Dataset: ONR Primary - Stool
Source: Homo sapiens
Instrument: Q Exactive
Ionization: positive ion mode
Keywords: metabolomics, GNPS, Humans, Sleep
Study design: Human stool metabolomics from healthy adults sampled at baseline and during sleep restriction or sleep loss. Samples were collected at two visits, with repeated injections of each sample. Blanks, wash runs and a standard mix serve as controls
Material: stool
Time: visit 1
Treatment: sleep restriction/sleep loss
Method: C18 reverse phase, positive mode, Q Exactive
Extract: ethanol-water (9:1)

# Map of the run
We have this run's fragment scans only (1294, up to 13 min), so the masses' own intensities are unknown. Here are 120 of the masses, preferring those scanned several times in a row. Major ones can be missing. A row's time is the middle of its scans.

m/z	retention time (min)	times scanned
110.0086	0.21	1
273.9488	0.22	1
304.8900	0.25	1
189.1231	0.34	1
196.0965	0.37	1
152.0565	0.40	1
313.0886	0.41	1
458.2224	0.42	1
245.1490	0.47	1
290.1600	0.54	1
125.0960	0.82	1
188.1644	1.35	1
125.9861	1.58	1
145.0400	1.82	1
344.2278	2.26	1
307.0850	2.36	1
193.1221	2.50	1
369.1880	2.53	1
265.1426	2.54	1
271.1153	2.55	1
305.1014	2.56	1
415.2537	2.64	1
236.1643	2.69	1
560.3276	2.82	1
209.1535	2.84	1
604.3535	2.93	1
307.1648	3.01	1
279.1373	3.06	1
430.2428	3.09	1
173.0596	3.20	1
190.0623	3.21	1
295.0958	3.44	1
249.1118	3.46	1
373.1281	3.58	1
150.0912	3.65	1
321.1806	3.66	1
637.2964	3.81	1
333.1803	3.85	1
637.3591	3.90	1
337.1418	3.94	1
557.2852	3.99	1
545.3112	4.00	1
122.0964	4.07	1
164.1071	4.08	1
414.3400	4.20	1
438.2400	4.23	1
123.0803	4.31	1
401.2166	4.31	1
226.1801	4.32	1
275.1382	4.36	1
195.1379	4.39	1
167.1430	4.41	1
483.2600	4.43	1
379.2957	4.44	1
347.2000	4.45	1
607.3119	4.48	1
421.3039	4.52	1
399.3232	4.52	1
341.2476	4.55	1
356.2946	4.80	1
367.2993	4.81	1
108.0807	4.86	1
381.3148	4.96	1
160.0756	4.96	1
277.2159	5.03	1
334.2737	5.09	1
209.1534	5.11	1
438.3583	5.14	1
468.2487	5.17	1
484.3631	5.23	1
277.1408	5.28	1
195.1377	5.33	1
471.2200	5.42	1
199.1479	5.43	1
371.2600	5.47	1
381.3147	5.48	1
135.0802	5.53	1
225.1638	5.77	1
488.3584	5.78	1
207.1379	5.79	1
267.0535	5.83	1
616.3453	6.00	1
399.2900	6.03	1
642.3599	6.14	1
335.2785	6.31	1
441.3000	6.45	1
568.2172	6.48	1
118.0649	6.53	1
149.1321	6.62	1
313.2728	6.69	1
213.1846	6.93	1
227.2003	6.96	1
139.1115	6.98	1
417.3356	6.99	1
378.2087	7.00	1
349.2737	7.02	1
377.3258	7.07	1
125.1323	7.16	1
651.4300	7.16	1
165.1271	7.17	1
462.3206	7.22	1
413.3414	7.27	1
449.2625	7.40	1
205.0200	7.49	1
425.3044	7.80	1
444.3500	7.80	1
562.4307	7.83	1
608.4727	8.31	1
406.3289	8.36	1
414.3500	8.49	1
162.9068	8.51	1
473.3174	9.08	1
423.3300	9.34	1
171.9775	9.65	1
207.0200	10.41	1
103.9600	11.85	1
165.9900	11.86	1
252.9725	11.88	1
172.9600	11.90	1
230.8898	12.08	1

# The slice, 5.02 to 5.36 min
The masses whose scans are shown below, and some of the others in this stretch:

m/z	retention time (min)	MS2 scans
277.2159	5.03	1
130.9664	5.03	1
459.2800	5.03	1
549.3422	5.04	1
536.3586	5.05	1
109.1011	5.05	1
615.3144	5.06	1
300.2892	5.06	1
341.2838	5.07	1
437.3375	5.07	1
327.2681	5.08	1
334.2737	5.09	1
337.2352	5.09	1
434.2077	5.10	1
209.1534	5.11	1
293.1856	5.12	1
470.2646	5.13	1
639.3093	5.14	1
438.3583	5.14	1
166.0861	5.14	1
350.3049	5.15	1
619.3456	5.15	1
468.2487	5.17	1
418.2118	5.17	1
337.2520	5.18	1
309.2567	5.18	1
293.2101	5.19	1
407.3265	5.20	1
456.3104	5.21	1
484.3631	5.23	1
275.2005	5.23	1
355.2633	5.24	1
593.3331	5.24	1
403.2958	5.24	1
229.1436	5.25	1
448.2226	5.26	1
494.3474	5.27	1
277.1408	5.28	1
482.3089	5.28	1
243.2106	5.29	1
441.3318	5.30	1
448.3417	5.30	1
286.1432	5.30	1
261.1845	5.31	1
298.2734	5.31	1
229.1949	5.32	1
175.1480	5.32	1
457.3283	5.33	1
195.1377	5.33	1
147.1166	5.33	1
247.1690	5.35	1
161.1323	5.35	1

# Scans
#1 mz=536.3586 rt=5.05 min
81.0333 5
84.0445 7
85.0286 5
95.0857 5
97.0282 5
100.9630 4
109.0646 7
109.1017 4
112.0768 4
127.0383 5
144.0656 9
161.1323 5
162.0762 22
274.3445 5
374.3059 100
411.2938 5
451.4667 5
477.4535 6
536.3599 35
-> Neutral losses: C6H10O5 to 374.3059. By mass alone: 162.0762 C6H12NO4+, 161.1323 C12H17+, 144.0656 C6H10NO3+, 109.0646 C7H9O+, 97.0282 C5H5O2+, 84.0445 C4H6NO+. Formula candidates: C30H50NO7+, score 0.43.

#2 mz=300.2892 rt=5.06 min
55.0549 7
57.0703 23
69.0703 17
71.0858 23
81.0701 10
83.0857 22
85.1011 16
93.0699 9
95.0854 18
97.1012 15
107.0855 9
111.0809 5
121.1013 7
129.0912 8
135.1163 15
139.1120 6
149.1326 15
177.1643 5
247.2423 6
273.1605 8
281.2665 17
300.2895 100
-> The ion is C18H38NO2+.
Fragment ions:
- 55.0549 C4H7+
- 57.0703 C4H9+
- 69.0703 C5H9+
- 71.0858 C5H11+
- 81.0701 C6H9+
- 83.0857 C6H11+
- 85.1011 C6H13+
- 93.0699 C7H9+
- 95.0854 C7H11+
- 97.1012 C7H13+
- 107.0855 C8H11+
- 111.0809 C7H11O+
- 121.1013 C9H13+
- 129.0912 C7H13O2+ (loss of C11H25N)
- 135.1163 C10H15+
- 139.1120 C9H15O+
- 149.1326 C11H17+
- 247.2423 C18H31+ (loss of 2 H2O + NH3)
- 300.2895 precursor

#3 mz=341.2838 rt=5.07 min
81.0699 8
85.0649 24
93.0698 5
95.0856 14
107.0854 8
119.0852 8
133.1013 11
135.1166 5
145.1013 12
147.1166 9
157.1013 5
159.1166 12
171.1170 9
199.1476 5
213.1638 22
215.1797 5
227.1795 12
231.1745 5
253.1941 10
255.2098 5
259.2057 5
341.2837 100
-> The ion is C24H37O+.
Fragment ions:
- 81.0699 C6H9+
- 85.0649 C5H9O+
- 93.0698 C7H9+
- 95.0856 C7H11+
- 107.0854 C8H11+
- 119.0852 C9H11+
- 133.1013 C10H13+
- 135.1166 C10H15+
- 145.1013 C11H13+ (loss of C13H24O)
- 147.1166 C11H15+ (loss of C13H22O)
- 157.1013 C12H13+ (loss of C12H24O)
- 159.1166 C12H15+ (loss of C12H22O)
- 171.1170 C13H15+ (loss of C11H22O)
- 199.1476 C15H19+ (loss of C9H18O)
- 213.1638 C16H21+ (loss of C8H16O)
- 215.1797 C16H23+ (loss of C8H14O)
- 227.1795 C17H23+ (loss of C7H14O)
- 231.1745 C16H23O+ (loss of C8H14)
- 253.1941 C19H25+ (loss of C5H12O)
- 255.2098 C19H27+ (loss of C5H10O)
- 259.2057 C18H27O+ (loss of C6H10)
- 341.2837 precursor

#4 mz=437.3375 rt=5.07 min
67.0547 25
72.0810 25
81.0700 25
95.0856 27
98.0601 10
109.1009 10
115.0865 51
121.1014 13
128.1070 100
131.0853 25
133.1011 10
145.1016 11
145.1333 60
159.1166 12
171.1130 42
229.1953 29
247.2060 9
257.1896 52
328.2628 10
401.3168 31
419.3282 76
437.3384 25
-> Ion C25H45N2O4+, likely [M+H]+ of C25H44N2O4; structure open.
Fragment ions:
- 67.0547 C5H7+
- 72.0810 C4H10N+
- 81.0700 C6H9+
- 95.0856 C7H11+
- 98.0601 C5H8NO+
- 109.1009 C8H13+
- 115.0865 C5H11N2O+
- 121.1014 C9H13+
- 128.1070 C7H14NO+
- 131.0853 C10H11+
- 133.1011 C10H13+
- 145.1016 C11H13+
- 145.1333 C7H17N2O+
- 159.1166 C12H15+
- 171.1130 C8H15N2O2+
- 229.1953 C17H25+
- 247.2060 C17H27O+ (loss of C8H18N2O3)
- 328.2628 C22H34NO+
- 401.3168 C25H41N2O2+ (loss of 2 H2O)
- 419.3282 C25H43N2O3+ (loss of H2O)
- 437.3384 precursor

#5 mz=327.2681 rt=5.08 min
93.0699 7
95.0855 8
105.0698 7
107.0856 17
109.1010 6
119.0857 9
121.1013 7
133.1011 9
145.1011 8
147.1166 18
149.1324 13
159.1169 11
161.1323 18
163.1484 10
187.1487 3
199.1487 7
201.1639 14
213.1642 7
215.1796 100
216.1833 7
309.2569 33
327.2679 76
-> The ion is C23H35O+.
Ranked candidates for C23H34O [M+H]+:
- C=C1C=CCC23CCC4C(CCC5CC(O)CCC54C)C2CCC13: 7%
- C#CC(C)C1CCC2C3CC=C4CC(O)CCC4(C)C3CCC12C: 6%
- CC1CC(O)CC2CCC3=C4CCC5CCCCC5C4=CCC3C12: 3%
- none of these: 84%
Fragment ions:
- 93.0699 C7H9+
- 95.0855 C7H11+
- 105.0698 C8H9+
- 107.0856 C8H11+
- 109.1010 C8H13+
- 119.0857 C9H11+
- 121.1013 C9H13+
- 133.1011 C10H13+ (loss of C13H22O)
- 145.1011 C11H13+ (loss of C12H22O)
- 147.1166 C11H15+ (loss of C12H20O)
- 149.1324 C11H17+ (loss of C12H18O)
- 159.1169 C12H15+ (loss of C11H20O)
- 161.1323 C12H17+ (loss of C11H18O)
- 163.1484 C12H19+ (loss of C11H16O)
- 199.1487 C15H19+ (loss of C8H16O)
- 201.1639 C15H21+ (loss of C8H14O)
- 213.1642 C16H21+ (loss of C7H14O)
- 215.1796 C16H23+ (loss of C7H12O)
- 309.2569 C23H33+ (loss of H2O)
- 327.2679 precursor

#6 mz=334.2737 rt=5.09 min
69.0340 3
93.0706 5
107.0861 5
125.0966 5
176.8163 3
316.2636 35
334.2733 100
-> The ion is C21H36NO2+.
Ranked candidates:
- CC1CC2N(C)C(=O)CCC2(C)C2CCC3(C)CC(C)(O)CC3C12 as [M+H]+: 14%
- Methylstenbolone, CC1=CC2(C)C(CCC3C2CCC2(C)C3CCC2(C)O)CC1=O as [M+NH4]+: 5%
- CC(=O)N1CCC2C3CCC4CC(O)CCC4(C)C3CCC2(C)C1 as [M+H]+: 3%
- none of these: 78%
Fragment ions:
- 69.0340 C4H5O+
- 93.0706 C7H9+
- 107.0861 C8H11+
- 125.0966 C8H13O+
- 316.2636 C21H34NO+ (loss of H2O)
- 334.2733 precursor

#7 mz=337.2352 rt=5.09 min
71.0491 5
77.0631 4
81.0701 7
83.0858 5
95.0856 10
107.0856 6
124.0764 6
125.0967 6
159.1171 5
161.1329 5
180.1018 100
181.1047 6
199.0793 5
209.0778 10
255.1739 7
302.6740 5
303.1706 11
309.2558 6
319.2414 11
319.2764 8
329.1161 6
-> Ion formula probably C18H34NaO4+. The call may need more than this one scan. Some main peaks are unassigned, so the spectrum may be mixed.

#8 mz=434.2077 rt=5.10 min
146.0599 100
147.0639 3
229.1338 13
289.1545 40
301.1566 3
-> Ion C25H28N3O4+, likely [M+H]+ of C25H27N3O4; structure open.
Fragment ions:
- 146.0599 C9H8NO+
- 229.1338 C14H17N2O+
- 289.1545 C16H21N2O3+ (loss of C9H7NO)

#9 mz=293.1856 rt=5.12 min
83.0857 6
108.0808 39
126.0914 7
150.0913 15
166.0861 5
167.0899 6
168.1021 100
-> The ion is C16H25N2O3+.
Fragment ions:
- 83.0857 C6H11+
- 108.0808 C7H10N+ (loss of C9H15NO3)
- 126.0914 C7H12NO+ (loss of C9H13NO2)
- 150.0913 C9H12NO+ (loss of C7H13NO2)
- 166.0861 C9H12NO2+ (loss of C7H13NO)
- 168.1021 C9H14NO2+ (loss of C7H11NO)

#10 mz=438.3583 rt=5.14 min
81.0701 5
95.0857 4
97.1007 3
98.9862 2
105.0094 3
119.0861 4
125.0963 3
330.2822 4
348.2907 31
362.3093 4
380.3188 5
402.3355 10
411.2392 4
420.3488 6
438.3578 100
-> Ion formula probably C26H48NO4+.
Fragment ions:
- 81.0701 C6H9+
- 95.0857 C7H11+
- 97.1007 C7H13+
- 119.0861 C9H11+
- 125.0963 C8H13O+
- 348.2907 C22H38NO2+ (loss of C4H10O2)
- 402.3355 C26H44NO2+ (loss of 2 H2O)
- 438.3578 precursor

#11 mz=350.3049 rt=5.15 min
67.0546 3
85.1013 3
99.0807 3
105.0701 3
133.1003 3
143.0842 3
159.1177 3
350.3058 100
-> The ion is C22H40NO2+.
Fragment ions:
- 67.0546 C5H7+
- 85.1013 C6H13+
- 99.0807 C6H11O+
- 105.0701 C8H9+
- 133.1003 C10H13+
- 159.1177 C12H15+
- 350.3058 precursor

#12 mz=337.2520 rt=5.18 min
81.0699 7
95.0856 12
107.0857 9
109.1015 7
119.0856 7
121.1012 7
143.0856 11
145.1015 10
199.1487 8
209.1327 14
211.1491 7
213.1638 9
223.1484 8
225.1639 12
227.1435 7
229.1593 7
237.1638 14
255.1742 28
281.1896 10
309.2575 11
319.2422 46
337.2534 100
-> The ion is C24H33O+.
Fragment ions:
- 81.0699 C6H9+
- 95.0856 C7H11+
- 107.0857 C8H11+
- 109.1015 C8H13+
- 119.0856 C9H11+
- 121.1012 C9H13+
- 143.0856 C11H11+ (loss of C13H22O)
- 145.1015 C11H13+ (loss of C13H20O)
- 199.1487 C15H19+ (loss of C9H14O)
- 209.1327 C16H17+ (loss of C8H16O)
- 211.1491 C16H19+ (loss of C8H14O)
- 213.1638 C16H21+ (loss of C8H12O)
- 223.1484 C17H19+ (loss of C7H14O)
- 225.1639 C17H21+ (loss of C7H12O)
- 227.1435 C16H19O+ (loss of C8H14)
- 229.1593 C16H21O+ (loss of C8H12)
- 237.1638 C18H21+ (loss of C6H12O)
- 255.1742 C18H23O+ (loss of C6H10)
- 281.1896 C20H25O+ (loss of C4H8)
- 309.2575 C23H33+ (loss of CO)
- 319.2422 C24H31+ (loss of H2O)
- 337.2534 precursor

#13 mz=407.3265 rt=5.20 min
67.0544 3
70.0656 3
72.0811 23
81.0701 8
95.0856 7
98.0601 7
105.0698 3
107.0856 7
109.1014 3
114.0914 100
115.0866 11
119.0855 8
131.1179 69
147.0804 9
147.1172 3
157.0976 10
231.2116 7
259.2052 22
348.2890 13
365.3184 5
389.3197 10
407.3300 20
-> Ion C24H43N2O3+, likely [M+H]+ of C24H42N2O3; structure open.
Fragment ions:
- 72.0811 C4H10N+
- 81.0701 C6H9+
- 95.0856 C7H11+
- 98.0601 C5H8NO+
- 107.0856 C8H11+
- 114.0914 C6H12NO+
- 115.0866 C5H11N2O+
- 119.0855 C9H11+
- 131.1179 C6H15N2O+
- 147.0804 C10H11O+
- 157.0976 C7H13N2O2+
- 231.2116 C17H27+ (loss of C7H16N2O3)
- 259.2052 C18H27O+ (loss of C6H16N2O2)
- 348.2890 C22H38NO2+ (loss of C2H5NO)
- 407.3300 precursor

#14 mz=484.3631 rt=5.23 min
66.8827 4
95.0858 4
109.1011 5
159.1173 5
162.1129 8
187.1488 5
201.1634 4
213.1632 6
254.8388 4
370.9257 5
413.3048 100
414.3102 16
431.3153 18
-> Ion C27H50NO6+, likely [M+NH4]+ of C27H46O6; structure open.
Ranked candidates for C27H46O6 [M+NH4]+:
- CC(CCC(O)C(C)C(=O)O)C1CCC2C3C(O)CC4CC(O)CCC4(C)C3CC(O)C12C: 13%
- CC(CCCC(C)(O)C(=O)O)C1CCC2C3C(O)CC4CC(O)CCC4(C)C3CC(O)C12C: 11%
- CC(CCC(O)C(C)C(=O)O)C1C(O)CC2C3C(O)CC4CC(O)CCC4(C)C3CCC21C: 3%
- none of these: 73%
Fragment ions:
- 95.0858 C7H11+
- 109.1011 C8H13+
- 159.1173 C12H15+
- 162.1129 C7H16NO3+
- 187.1488 C14H19+
- 201.1634 C15H21+
- 213.1632 C16H21+
- 413.3048 C27H41O3+
- 431.3153 C27H43O4+ (loss of 2 H2O + NH3)

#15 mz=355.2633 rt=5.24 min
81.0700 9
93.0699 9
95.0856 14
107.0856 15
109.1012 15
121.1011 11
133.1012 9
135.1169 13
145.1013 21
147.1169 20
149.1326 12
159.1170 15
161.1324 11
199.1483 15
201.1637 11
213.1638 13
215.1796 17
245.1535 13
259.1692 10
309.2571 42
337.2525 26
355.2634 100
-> 12-Ketolithocholic acid, C24H38O4, [M+H-2H2O]+, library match (level 2). SMILES CC(CCC(=O)O)C1CCC2C3CCC4CC(O)CCC4(C)C3CC(=O)C12C.
Fragment ions:
- 95.0856 C7H11+
- 107.0856 C8H11+
- 109.1012 C8H13+
- 121.1011 C9H13+
- 133.1012 C10H13+
- 135.1169 C10H15+
- 145.1013 C11H13+
- 147.1169 C11H15+
- 149.1326 C11H17+
- 159.1170 C12H15+ (loss of C12H20O2)
- 161.1324 C12H17+ (loss of C12H18O2)
- 199.1483 C15H19+ (loss of C9H16O2)
- 201.1637 C15H21+ (loss of C9H14O2)
- 213.1638 C16H21+ (loss of C8H14O2)
- 215.1796 C16H23+ (loss of C8H12O2)
- 245.1535 C16H21O2+ (loss of C8H14)
- 259.1692 C17H23O2+ (loss of C7H12)
- 309.2571 C23H33+ (loss of CH2O2)
- 337.2525 C24H33O+ (loss of H2O)
- 355.2634 precursor

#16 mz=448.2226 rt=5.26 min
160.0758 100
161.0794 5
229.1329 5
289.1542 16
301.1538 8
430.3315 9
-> Ion C26H30N3O4+, likely [M+H]+ of C26H29N3O4; structure open.
Fragment ions:
- 160.0758 C10H10NO+
- 229.1329 C14H17N2O+
- 289.1542 C16H21N2O3+ (loss of C10H9NO)
- 301.1538 C17H21N2O3+ (loss of C9H9NO)

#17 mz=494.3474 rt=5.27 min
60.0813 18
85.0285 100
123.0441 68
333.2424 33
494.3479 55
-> Lipid: CAR 21:4;O2 (C28H47NO6, [M+H]+).
Fragment ions:
- 60.0813 C3H10N+
- 85.0285 C4H5O2+
- 123.0441 C7H7O2+
- 333.2424 C21H33O3+ (loss of C7H15NO3)
- 494.3479 precursor

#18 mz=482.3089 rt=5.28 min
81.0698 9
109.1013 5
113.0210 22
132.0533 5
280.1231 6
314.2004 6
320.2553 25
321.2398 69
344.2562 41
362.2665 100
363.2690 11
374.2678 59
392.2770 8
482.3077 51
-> By mass alone: 109.1013 C8H13+, 81.0698 C6H9+.

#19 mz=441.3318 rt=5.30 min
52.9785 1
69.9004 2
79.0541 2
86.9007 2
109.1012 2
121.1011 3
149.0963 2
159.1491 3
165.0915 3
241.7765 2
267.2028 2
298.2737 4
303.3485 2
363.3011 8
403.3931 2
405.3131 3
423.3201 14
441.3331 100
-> The ion is C24H45N2O5+.

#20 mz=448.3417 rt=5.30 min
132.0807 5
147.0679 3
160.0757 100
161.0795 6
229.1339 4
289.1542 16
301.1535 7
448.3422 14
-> Ion formula probably C27H46NO4+.
Fragment ions:
- 132.0807 C9H10N+
- 160.0757 C10H10NO+
- 448.3422 precursor

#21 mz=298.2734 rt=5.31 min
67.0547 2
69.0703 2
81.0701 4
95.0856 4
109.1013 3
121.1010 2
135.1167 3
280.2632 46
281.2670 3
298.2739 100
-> The ion is C18H36NO2+.
Fragment ions:
- 67.0547 C5H7+
- 69.0703 C5H9+
- 81.0701 C6H9+
- 95.0856 C7H11+
- 109.1013 C8H13+ (loss of C10H23NO2)
- 121.1010 C9H13+
- 135.1167 C10H15+
- 280.2632 C18H34NO+ (loss of H2O)
- 298.2739 precursor

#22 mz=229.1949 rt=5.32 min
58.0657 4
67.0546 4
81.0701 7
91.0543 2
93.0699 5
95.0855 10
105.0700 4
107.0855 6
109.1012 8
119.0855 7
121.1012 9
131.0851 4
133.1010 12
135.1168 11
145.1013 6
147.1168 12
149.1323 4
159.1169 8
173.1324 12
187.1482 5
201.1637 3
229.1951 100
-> The ion is C17H25+.
Fragment ions:
- 67.0546 C5H7+ (loss of C12H18)
- 81.0701 C6H9+ (loss of C11H16)
- 91.0543 C7H7+ (loss of C10H18)
- 93.0699 C7H9+ (loss of C10H16)
- 95.0855 C7H11+ (loss of C10H14)
- 105.0700 C8H9+ (loss of C9H16)
- 107.0855 C8H11+ (loss of C9H14)
- 109.1012 C8H13+ (loss of C9H12)
- 119.0855 C9H11+ (loss of C8H14)
- 121.1012 C9H13+ (loss of C8H12)
- 131.0851 C10H11+ (loss of C7H14)
- 133.1010 C10H13+ (loss of C7H12)
- 135.1168 C10H15+ (loss of C7H10)
- 145.1013 C11H13+ (loss of C6H12)
- 147.1168 C11H15+ (loss of C6H10)
- 149.1323 C11H17+ (loss of C6H8)
- 159.1169 C12H15+ (loss of C5H10)
- 173.1324 C13H17+ (loss of C4H8)
- 187.1482 C14H19+ (loss of C3H6)
- 201.1637 C15H21+ (loss of C2H4)
- 229.1951 precursor

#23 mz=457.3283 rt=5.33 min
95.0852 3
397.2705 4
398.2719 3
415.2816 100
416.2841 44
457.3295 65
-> Ion formula probably C27H46NaO4+.
Ranked candidates for C27H46O4 [M+Na]+:
- CC(C)OC1CC2CC(O)CCC2(C)C2CCC3(C)C(C(C)CCC(=O)O)CCC3C12: 4%
- CC(C)OC(=O)CCC(C)C1CCC2C3C(O)CC4CC(O)CCC4(C)C3CCC12C: 3%
- CC(C)OC(=O)CCC(C)C1CCC2C3CCC4CC(O)CCC4(C)C3CC(O)C12C (in silico): 3%
- none of these: 90%
Fragment ions:
- 397.2705 C24H38NaO3+ (loss of C3H8O)
- 415.2816 C24H40NaO4+ (loss of C3H6)
- 457.3295 precursor

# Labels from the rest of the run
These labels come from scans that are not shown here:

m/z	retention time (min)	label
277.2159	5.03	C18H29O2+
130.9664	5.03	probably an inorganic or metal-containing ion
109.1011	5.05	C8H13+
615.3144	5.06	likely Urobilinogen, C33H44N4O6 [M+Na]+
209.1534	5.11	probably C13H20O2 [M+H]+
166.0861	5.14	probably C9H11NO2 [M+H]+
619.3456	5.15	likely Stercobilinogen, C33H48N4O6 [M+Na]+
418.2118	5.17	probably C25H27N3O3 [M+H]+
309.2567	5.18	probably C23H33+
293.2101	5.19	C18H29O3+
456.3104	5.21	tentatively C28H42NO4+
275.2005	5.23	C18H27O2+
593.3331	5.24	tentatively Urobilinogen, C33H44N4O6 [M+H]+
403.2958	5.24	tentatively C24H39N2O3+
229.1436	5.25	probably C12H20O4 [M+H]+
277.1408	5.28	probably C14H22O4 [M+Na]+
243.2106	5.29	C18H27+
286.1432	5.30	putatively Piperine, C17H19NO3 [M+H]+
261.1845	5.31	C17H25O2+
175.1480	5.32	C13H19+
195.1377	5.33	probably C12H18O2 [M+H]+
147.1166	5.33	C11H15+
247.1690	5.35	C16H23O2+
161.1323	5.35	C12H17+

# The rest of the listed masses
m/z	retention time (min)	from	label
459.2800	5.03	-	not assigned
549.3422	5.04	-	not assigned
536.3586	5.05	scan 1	not assigned
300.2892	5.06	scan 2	C18H38NO2+
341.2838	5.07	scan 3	C24H37O+
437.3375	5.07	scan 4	probably C25H44N2O4 [M+H]+
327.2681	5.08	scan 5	C23H35O+
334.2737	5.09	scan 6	C21H36NO2+
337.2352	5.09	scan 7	tentatively C18H34NaO4+ (the spectrum may be mixed)
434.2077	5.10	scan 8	probably C25H27N3O4 [M+H]+
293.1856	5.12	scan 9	C16H25N2O3+
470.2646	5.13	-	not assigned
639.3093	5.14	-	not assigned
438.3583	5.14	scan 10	tentatively C26H48NO4+
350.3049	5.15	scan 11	C22H40NO2+
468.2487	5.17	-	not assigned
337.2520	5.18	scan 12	C24H33O+
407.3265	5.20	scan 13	probably C24H42N2O3 [M+H]+
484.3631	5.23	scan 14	probably C27H46O6 [M+NH4]+
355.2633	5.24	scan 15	putatively 12-Ketolithocholic acid, C24H38O4 [M+H-2H2O]+
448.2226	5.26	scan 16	probably C26H29N3O4 [M+H]+
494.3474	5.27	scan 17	CAR 21:4;O2, C28H47NO6 [M+H]+
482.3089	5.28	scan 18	not assigned
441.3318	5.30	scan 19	probably C24H45N2O5+
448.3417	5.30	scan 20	tentatively C27H46NO4+
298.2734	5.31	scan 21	C18H36NO2+
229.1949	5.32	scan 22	C17H25+
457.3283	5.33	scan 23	tentatively C27H46NaO4+